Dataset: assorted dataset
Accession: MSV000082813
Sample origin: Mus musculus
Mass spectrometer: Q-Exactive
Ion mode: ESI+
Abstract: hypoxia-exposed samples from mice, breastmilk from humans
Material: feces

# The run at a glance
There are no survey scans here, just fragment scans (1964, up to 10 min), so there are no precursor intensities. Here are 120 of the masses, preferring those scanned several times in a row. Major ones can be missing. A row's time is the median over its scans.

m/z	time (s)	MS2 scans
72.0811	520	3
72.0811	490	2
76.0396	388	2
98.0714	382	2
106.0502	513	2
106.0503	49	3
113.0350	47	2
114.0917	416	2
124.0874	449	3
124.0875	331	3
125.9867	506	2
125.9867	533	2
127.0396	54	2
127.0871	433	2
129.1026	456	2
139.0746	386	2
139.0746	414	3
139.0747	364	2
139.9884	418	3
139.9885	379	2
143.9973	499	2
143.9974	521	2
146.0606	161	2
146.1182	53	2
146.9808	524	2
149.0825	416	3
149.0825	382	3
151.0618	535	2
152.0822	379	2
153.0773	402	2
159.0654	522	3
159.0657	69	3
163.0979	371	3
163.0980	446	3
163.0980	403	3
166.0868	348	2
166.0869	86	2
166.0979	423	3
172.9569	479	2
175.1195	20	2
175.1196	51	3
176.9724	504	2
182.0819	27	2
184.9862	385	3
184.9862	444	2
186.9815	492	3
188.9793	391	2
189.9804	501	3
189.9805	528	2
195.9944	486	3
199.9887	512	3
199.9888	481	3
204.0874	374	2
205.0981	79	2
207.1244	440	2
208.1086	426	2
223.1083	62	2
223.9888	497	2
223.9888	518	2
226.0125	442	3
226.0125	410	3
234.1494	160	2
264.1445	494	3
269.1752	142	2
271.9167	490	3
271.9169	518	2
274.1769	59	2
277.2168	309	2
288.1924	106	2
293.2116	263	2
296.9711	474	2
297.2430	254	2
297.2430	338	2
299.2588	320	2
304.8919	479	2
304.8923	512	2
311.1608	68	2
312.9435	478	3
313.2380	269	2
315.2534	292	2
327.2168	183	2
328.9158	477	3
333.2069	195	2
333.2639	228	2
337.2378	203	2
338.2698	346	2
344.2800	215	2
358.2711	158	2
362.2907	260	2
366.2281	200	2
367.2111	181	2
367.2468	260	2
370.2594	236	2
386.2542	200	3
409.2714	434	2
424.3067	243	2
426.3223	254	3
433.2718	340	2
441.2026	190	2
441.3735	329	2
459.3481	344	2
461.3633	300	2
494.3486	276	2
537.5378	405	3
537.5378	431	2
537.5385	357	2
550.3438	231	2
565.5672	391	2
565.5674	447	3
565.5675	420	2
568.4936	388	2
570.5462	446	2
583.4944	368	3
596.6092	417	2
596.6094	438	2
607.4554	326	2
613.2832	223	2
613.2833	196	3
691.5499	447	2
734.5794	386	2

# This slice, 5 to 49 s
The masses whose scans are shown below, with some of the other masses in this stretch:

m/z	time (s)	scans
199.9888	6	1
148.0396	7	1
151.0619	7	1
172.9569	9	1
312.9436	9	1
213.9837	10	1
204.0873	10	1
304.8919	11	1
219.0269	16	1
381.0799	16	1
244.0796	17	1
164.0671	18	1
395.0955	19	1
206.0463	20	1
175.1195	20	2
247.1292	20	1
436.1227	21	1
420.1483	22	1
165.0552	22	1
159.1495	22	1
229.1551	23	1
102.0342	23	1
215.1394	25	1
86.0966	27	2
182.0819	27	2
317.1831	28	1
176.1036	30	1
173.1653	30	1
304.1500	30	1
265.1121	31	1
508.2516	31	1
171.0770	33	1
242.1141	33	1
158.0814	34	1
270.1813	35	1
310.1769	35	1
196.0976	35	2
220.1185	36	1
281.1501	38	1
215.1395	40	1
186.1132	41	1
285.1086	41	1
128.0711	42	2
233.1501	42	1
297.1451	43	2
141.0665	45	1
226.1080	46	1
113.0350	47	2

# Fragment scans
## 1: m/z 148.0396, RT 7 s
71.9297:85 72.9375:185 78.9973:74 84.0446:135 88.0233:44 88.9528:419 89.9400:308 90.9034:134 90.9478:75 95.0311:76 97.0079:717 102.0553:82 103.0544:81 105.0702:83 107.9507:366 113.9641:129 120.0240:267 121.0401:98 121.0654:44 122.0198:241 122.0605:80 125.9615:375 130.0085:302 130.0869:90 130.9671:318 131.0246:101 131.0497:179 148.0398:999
Ion formula probably C8H6NO2+. This spectrum alone may not be enough to confirm it. Much of the strong signal is not assigned to this ion.

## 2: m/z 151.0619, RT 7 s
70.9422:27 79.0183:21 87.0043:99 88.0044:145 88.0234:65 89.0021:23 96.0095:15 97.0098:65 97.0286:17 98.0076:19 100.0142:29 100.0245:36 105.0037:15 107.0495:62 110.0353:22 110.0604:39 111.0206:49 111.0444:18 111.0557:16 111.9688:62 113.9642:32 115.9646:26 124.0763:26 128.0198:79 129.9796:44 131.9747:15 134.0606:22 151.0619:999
Ion formula probably C5H12NO2S+. The selected precursor is its M+1 isotope peak.

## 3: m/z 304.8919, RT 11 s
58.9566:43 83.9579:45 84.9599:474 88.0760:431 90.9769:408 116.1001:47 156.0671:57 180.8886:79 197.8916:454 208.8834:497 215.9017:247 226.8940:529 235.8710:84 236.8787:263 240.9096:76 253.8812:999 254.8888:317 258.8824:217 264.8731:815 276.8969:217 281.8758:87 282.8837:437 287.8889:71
Reads as inorganic or metal-containing ion.

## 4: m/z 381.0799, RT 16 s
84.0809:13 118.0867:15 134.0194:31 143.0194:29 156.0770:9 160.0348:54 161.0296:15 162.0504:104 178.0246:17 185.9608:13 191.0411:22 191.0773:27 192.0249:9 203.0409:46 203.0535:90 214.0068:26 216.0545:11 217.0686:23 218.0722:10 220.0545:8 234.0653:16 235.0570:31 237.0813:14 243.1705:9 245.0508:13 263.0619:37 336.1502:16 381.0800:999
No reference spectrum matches. No confident formula. Small ions: 156.0770 C6H10N3O2+, 118.0867 C5H12NO2+, 84.0809 C5H10N+.

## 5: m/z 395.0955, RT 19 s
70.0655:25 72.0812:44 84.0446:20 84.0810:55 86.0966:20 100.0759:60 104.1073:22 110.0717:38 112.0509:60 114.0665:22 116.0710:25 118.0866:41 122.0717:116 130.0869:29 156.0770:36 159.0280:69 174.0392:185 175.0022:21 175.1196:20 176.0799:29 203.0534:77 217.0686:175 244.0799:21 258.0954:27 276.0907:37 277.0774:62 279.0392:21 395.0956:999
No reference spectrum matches. No confident formula. Small ions: 156.0770 C6H10N3O2+, 130.0869 C6H12NO2+, 122.0717 C6H8N3+, 118.0866 C5H12NO2+, 116.0710 C5H10NO2+, 114.0665 C4H8N3O+, 112.0509 C4H6N3O+, 110.0717 C5H8N3+, 104.1073 C5H14NO+, 100.0759 C5H10NO+, 86.0966 C5H12N+, 84.0810 C5H10N+, 84.0446 C4H6NO+, 72.0812 C4H10N+, 70.0655 C4H8N+.

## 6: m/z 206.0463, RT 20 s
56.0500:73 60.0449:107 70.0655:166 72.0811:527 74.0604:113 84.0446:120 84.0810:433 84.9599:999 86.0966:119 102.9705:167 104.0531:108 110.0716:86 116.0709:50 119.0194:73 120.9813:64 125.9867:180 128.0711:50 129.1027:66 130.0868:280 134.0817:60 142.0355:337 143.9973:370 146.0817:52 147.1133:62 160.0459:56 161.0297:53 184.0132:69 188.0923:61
Reads as metal adduct ion.

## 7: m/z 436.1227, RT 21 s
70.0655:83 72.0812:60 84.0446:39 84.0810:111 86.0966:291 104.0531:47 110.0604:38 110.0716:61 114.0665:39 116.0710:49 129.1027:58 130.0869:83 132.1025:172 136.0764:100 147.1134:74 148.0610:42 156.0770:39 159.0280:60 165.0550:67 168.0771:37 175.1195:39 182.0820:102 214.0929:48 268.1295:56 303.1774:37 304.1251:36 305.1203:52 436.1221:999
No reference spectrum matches. No confident formula. Small ions: 168.0771 C7H10N3O2+, 156.0770 C6H10N3O2+, 148.0610 C5H10NO4+, 147.1134 C6H15N2O2+, 136.0764 C8H10NO+, 132.1025 C6H14NO2+, 130.0869 C6H12NO2+, 129.1027 C6H13N2O+, 116.0710 C5H10NO2+, 114.0665 C4H8N3O+, 110.0716 C5H8N3+, 110.0604 C6H8NO+, 86.0966 C5H12N+, 84.0810 C5H10N+, 84.0446 C4H6NO+, 72.0812 C4H10N+, 70.0655 C4H8N+.

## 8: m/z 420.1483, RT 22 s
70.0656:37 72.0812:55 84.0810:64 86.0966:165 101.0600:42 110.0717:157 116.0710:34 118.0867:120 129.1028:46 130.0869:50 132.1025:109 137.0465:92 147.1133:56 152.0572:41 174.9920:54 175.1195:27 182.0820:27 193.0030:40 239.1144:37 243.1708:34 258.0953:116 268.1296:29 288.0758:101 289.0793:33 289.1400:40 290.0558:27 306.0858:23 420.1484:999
C15H27NNaO11+; most likely C15H27NO11 as [M+Na]+. No structure assigned. A better scan would help confirm this.
Annotated peaks: 70.0656: C4H8N+; 72.0812: C4H10N+; 84.0810: C5H10N+; 86.0966: C5H12N+; 101.0600: C5H9O2+; 116.0710: C5H10NO2+; 118.0867: C5H12NO2+; 130.0869: C6H12NO2+; 132.1025: C6H14NO2+; 182.0820: C9H12NO3+; 239.1144: C9H19O7+ (C6H8NNaO4 lost); 258.0953: C9H17NNaO6+ (C6H10O5 lost); 420.1484: C15H27NNaO11+ precursor
Chance of each structure for C15H27NO11 [M+Na]+: COC1OC(CO)C(O)C(OC2OC(CO)C(O)C(O)C2O)C1NC(C)=O: 0.11; beta-Galp-(1->4)-GlcpNAc-OMe, COC1OC(CO)C(OC2OC(CO)C(O)C(O)C2O)C(O)C1NC(C)=O: 0.03; not listed: 0.86

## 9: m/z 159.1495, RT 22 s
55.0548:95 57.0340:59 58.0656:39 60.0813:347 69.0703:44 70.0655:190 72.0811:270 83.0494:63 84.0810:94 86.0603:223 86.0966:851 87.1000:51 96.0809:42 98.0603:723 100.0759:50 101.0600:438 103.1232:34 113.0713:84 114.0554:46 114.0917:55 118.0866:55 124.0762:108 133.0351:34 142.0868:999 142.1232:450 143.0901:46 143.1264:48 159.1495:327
C8H19N2O+; most likely C8H18N2O as [M+H]+. No structure assigned.
Annotated peaks: 55.0548: C4H7+ (C4H12N2O lost); 57.0340: C3H5O+ (C5H14N2 lost); 60.0813: C3H10N+ (C5H9NO lost); 69.0703: C5H9+ (C3H10N2O lost); 70.0655: C4H8N+ (C4H11NO lost); 72.0811: C4H10N+ (C4H9NO lost); 83.0494: C5H7O+; 84.0810: C5H10N+ (C3H9NO lost); 86.0603: C4H8NO+ (C4H11N lost); 86.0966: C5H12N+ (C3H7NO lost); 96.0809: C6H10N+; 100.0759: C5H10NO+ (C3H9N lost); 114.0917: C6H12NO+ (C2H7N lost); 142.1232: C8H16NO+ (NH3 lost); 159.1495: C8H19N2O+ precursor
Chance of each structure for C8H18N2O [M+H]+: C3:0 Cadaverine, CCC(=O)NCCCCCN: 0.22; not listed: 0.78

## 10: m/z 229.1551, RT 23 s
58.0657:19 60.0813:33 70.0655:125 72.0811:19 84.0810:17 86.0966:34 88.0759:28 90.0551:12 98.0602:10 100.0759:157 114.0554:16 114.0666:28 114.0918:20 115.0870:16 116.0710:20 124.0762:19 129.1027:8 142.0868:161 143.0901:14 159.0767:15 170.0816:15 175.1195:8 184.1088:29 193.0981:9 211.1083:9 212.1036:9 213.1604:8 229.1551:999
[M]+ of C11H21N2O3; best candidate, uncertain: Tmap, CC(C(=O)N1CCCC1C(=O)[O-])[N+](C)(C)C.
Annotated peaks: 58.0657: C3H8N+ (C8H13NO3 lost); 60.0813: C3H10N+ (C8H11NO3 lost); 70.0655: C4H8N+ (C7H13NO3 lost); 72.0811: C4H10N+ (C7H11NO3 lost); 84.0810: C5H10N+ (C6H11NO3 lost); 86.0966: C5H12N+ (C6H9NO3 lost); 88.0759: C4H10NO+ (C7H11NO2 lost); 90.0551: C3H8NO2+ (C8H13NO lost); 98.0602: C5H8NO+ (C6H13NO2 lost); 100.0759: C5H10NO+ (C6H11NO2 lost); 114.0554: C5H8NO2+ (C6H13NO lost); 114.0918: C6H12NO+ (C5H9NO2 lost); 115.0870: C5H11N2O+ (C6H10O2 lost); 116.0710: C5H10NO2+ (C6H11NO lost); 124.0762: C7H10NO+ (C4H11NO2 lost); 129.1027: C6H13N2O+ (C5H8O2 lost); 142.0868: C7H12NO2+ (C4H9NO lost); 159.0767: C6H11N2O3+ (C5H10 lost); 170.0816: C8H12NO3+ (C3H9N lost); 229.1551: C11H21N2O3+ precursor
Chance of each structure for C11H20N2O3 [M]+: Tmap, CC(C(=O)N1CCCC1C(=O)[O-])[N+](C)(C)C: 0.64; not listed: 0.36

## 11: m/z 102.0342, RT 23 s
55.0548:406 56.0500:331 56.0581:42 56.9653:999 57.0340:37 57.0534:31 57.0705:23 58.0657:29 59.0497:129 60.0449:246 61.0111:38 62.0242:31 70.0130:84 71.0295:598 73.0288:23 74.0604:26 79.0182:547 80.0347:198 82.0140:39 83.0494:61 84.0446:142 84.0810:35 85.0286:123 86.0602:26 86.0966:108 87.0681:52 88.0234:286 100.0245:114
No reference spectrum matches. No confident formula.

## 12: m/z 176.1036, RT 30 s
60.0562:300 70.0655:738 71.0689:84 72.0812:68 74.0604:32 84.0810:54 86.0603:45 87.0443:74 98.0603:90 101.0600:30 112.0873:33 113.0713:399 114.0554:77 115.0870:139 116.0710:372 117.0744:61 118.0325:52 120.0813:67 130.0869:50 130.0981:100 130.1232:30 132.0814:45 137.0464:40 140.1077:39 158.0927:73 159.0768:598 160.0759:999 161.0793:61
[M+H]+ of C6H13N3O3; best candidate, uncertain: Citrulline, NC(=O)NCCCC(N)C(=O)O.
Annotated peaks: 70.0655: C4H8N+ (C2H6N2O3 lost); 72.0812: C4H10N+ (C2H4N2O3 lost); 84.0810: C5H10N+ (CH4N2O3 lost); 86.0603: C4H8NO+ (C2H6N2O2 lost); 87.0443: C4H7O2+ (C2H7N3O lost); 98.0603: C5H8NO+ (CH6N2O2 lost); 113.0713: C5H9N2O+ (CH5NO2 lost); 114.0554: C5H8NO2+ (CH6N2O lost); 115.0870: C5H11N2O+ (CH3NO2 lost); 116.0710: C5H10NO2+ (CH4N2O lost); 130.0981: C5H12N3O+ (CH2O2 lost); 158.0927: C6H12N3O2+ (H2O lost); 159.0768: C6H11N2O3+ (NH3 lost)
Chance of each structure for C6H13N3O3 [M+H]+: Citrulline, NC(=O)NCCCC(N)C(=O)O: 0.57; not listed: 0.43

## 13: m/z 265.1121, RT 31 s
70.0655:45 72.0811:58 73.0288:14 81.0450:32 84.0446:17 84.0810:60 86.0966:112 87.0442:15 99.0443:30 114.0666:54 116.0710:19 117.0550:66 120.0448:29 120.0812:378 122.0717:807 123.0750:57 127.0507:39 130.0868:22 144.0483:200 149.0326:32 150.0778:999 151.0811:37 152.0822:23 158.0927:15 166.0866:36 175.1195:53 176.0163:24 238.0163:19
Ion formula C12H17N4OS+; adduct and structure open.
Annotated peaks: 70.0655: C4H8N+ (C8H9N3OS lost); 72.0811: C4H10N+ (C8H7N3OS lost); 84.0810: C5H10N+ (C7H7N3OS lost); 86.0966: C5H12N+ (C7H5N3OS lost); 114.0666: C4H8N3O+ (C8H9NS lost); 120.0812: C8H10N+ (C4H7N3OS lost); 122.0717: C6H8N3+ (C6H9NOS lost); 144.0483: C6H10NOS+ (C6H7N3 lost)

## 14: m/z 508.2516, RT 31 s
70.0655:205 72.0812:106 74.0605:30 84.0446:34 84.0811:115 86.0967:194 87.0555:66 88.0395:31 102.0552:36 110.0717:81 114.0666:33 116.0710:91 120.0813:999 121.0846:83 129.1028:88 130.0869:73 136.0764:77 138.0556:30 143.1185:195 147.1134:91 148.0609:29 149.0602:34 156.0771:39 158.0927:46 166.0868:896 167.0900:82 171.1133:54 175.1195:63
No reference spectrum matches. Tentative formulas, best first: C21H38N3O11+, score 0.15. Small ions: 171.1133 C8H15N2O2+, 147.1134 C6H15N2O2+, 143.1185 C7H15N2O+, 136.0764 C8H10NO+, 130.0869 C6H12NO2+, 129.1028 C6H13N2O+, 120.0813 C8H10N+, 116.0710 C5H10NO2+, 110.0717 C5H8N3+, 87.0555 C3H7N2O+, 86.0967 C5H12N+, 84.0811 C5H10N+, 72.0812 C4H10N+, 70.0655 C4H8N+.

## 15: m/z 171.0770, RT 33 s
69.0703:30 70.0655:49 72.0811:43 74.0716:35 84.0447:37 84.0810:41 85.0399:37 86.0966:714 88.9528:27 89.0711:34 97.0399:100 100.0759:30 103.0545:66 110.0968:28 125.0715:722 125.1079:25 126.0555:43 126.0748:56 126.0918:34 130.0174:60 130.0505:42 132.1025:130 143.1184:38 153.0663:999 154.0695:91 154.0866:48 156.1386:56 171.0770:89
C7H11N2O3+; most likely C7H10N2O3 as [M+H]+. No structure assigned.
Annotated peaks: 70.0655: C4H8N+ (C3H3NO3 lost); 72.0811: C4H10N+ (C3HNO3 lost); 84.0810: C5H10N+ (C2HNO3 lost); 97.0399: C4H5N2O+ (C3H6O2 lost); 125.0715: C6H9N2O+ (CH2O2 lost); 126.0555: C6H8NO2+ (CH3NO lost); 130.0505: C5H8NO3+ (C2H3N lost); 153.0663: C7H9N2O2+ (H2O lost); 171.0770: C7H11N2O3+ precursor
Chance of each structure for C7H10N2O3 [M+H]+: 4-(2-oxo-1H-imidazol-3-yl)butanoic acid, O=C(O)CCCn1cc[nH]c1=O: 0.22; not listed: 0.78

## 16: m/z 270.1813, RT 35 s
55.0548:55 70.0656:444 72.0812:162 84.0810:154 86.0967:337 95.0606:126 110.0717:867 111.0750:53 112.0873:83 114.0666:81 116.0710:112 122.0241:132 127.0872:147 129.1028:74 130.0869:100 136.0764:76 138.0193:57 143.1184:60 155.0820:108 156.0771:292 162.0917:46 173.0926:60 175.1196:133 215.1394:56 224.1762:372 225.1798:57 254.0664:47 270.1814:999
Ion formula probably C13H24N3O3+.
Annotated peaks: 55.0548: C4H7+; 70.0656: C4H8N+; 72.0812: C4H10N+ (C9H14N2O3 lost); 84.0810: C5H10N+ (C8H14N2O3 lost); 86.0967: C5H12N+ (C8H12N2O3 lost); 95.0606: C5H7N2+ (C8H17NO3 lost); 110.0717: C5H8N3+ (C8H16O3 lost); 112.0873: C5H10N3+ (C8H14O3 lost); 114.0666: C4H8N3O+ (C9H16O2 lost); 116.0710: C5H10NO2+ (C8H14N2O lost); 122.0241: C6H4NO2+; 127.0872: C6H11N2O+ (C7H13NO2 lost); 129.1028: C6H13N2O+ (C7H11NO2 lost); 130.0869: C6H12NO2+ (C7H12N2O lost); 136.0764: C8H10NO+ (C5H14N2O2 lost); 138.0193: C6H4NO3+; 143.1184: C7H15N2O+ (C6H9NO2 lost); 155.0820: C7H11N2O2+ (C6H13NO lost); 156.0771: C6H10N3O2+ (C7H14O lost); 162.0917: C10H12NO+; 173.0926: C7H13N2O3+ (C6H11N lost); 215.1394: C10H19N2O3+ (C3H5N lost); 224.1762: C12H22N3O+ (CH2O2 lost); 270.1814: C13H24N3O3+ precursor

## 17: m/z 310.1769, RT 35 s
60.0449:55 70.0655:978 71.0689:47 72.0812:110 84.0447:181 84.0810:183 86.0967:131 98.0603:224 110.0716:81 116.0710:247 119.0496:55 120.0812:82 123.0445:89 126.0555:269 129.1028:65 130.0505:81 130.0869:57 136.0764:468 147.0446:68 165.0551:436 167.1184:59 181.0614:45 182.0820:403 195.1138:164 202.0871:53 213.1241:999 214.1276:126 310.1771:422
[M+H]+ of C15H23N3O4; probably Pro-Pro-Pro, O=C(O)C1CCCN1C(=O)C1CCCN1C(=O)C1CCCN1 or a near isomer.
Annotated peaks: 60.0449: C2H6NO+; 70.0655: C4H8N+; 72.0812: C4H10N+; 84.0447: C4H6NO+; 84.0810: C5H10N+; 86.0967: C5H12N+; 98.0603: C5H8NO+; 110.0716: C5H8N3+; 116.0710: C5H10NO2+ (C10H14N2O2 lost); 119.0496: C8H7O+ (C7H17N3O3 lost); 120.0812: C8H10N+ (C7H14N2O4 lost); 123.0445: C7H7O2+ (C8H17N3O2 lost); 126.0555: C6H8NO2+ (C9H16N2O2 lost); 129.1028: C6H13N2O+ (C9H11NO3 lost); 130.0505: C5H8NO3+ (C10H16N2O lost); 130.0869: C6H12NO2+ (C9H12N2O2 lost); 136.0764: C8H10NO+ (C7H14N2O3 lost); 147.0446: C9H7O2+ (C6H17N3O2 lost); 165.0551: C9H9O3+ (C6H15N3O lost); 167.1184: C9H15N2O+ (C6H9NO3 lost); 181.0614: C8H9N2O3+ (C7H15NO lost); 182.0820: C9H12NO3+ (C6H12N2O lost); 195.1138: C10H15N2O2+ (C5H9NO2 lost); 202.0871: C12H12NO2+; 213.1241: C10H17N2O3+ (C5H7NO lost); 310.1771: C15H24N3O4+ precursor

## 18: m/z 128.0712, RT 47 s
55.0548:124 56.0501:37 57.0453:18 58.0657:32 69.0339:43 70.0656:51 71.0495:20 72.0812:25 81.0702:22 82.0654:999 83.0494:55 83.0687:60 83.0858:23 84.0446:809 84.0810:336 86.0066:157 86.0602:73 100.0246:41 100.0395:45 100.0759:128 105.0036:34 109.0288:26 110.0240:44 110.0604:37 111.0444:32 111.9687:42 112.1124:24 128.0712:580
Ion formula C6H10NO2+; adduct and structure open.
Annotated peaks: 55.0548: C4H7+ (C2H3NO2 lost); 69.0339: C4H5O+ (C2H5NO lost); 70.0656: C4H8N+ (C2H2O2 lost); 82.0654: C5H8N+ (CH2O2 lost); 83.0494: C5H7O+ (CH3NO lost); 84.0446: C4H6NO+ (C2H4O lost); 84.0810: C5H10N+ (CO2 lost); 86.0602: C4H8NO+ (C2H2O lost); 100.0395: C4H6NO2+ (C2H4 lost); 100.0759: C5H10NO+ (CO lost); 128.0712: C6H10NO2+ precursor
Chance of each structure for C6H11NO3 [M+H-H2O]+: Allysine, NC(CCCC=O)C(=O)O: 0.07; 5-oxo-norleucine, CC(=O)CCC(N)C(=O)O: 0.04; 4-amino-5-oxohexanoic acid, CC(=O)C(N)CCC(=O)O: 0.04; not listed: 0.85

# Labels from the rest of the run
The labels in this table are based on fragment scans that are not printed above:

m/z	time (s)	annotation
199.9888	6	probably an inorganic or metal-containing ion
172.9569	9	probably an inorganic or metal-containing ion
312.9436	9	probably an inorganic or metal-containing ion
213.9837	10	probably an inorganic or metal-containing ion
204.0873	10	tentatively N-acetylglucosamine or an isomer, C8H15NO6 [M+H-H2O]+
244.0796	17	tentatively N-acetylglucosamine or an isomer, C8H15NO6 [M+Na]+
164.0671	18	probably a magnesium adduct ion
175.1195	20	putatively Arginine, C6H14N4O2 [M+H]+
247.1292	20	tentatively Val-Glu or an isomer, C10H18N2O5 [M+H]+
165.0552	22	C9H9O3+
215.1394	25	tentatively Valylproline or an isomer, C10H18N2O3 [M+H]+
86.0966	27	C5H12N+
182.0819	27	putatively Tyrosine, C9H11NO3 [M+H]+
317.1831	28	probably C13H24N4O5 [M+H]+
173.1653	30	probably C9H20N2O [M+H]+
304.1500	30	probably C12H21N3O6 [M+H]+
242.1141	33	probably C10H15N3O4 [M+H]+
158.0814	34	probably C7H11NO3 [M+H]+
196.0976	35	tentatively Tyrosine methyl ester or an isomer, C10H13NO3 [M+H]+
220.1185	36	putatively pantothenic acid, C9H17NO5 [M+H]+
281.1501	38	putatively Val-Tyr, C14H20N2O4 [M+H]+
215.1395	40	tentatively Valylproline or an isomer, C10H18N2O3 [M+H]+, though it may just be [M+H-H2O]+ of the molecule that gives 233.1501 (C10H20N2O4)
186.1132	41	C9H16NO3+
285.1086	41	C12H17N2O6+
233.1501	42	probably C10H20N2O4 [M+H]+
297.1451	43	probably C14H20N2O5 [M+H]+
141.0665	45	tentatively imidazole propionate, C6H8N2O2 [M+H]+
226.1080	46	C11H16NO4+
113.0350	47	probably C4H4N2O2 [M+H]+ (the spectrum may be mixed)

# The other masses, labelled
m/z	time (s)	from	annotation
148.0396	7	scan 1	tentatively C8H6NO2+ (the spectrum may be mixed)
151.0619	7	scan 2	perhaps an isotope peak of C5H12NO2S+
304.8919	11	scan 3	probably an inorganic or metal-containing ion
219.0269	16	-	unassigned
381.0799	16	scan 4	unassigned
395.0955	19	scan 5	unassigned
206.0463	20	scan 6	probably a metal adduct ion
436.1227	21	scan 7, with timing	probably [M+K]+ of the molecule that gives 420.1483 (C15H27NO11)
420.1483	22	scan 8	probably C15H27NO11 [M+Na]+
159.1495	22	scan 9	probably C8H18N2O [M+H]+
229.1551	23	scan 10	tentatively Tmap, C11H21N2O3 [M]+
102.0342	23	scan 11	unassigned
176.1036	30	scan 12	tentatively Citrulline, C6H13N3O3 [M+H]+
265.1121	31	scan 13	C12H17N4OS+
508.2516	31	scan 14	unassigned
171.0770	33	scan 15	probably C7H10N2O3 [M+H]+
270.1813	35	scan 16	tentatively C13H24N3O3+
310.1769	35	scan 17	likely Pro-Pro-Pro or an isomer, C15H23N3O4 [M+H]+
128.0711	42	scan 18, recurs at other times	C6H10NO2+ (perhaps background, or a peak's tail)

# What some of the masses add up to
- At 22 s, 2 masses probably come from one molecule, C15H27NO11: 420.1483 [M+Na]+ and 436.1227 [M+K]+.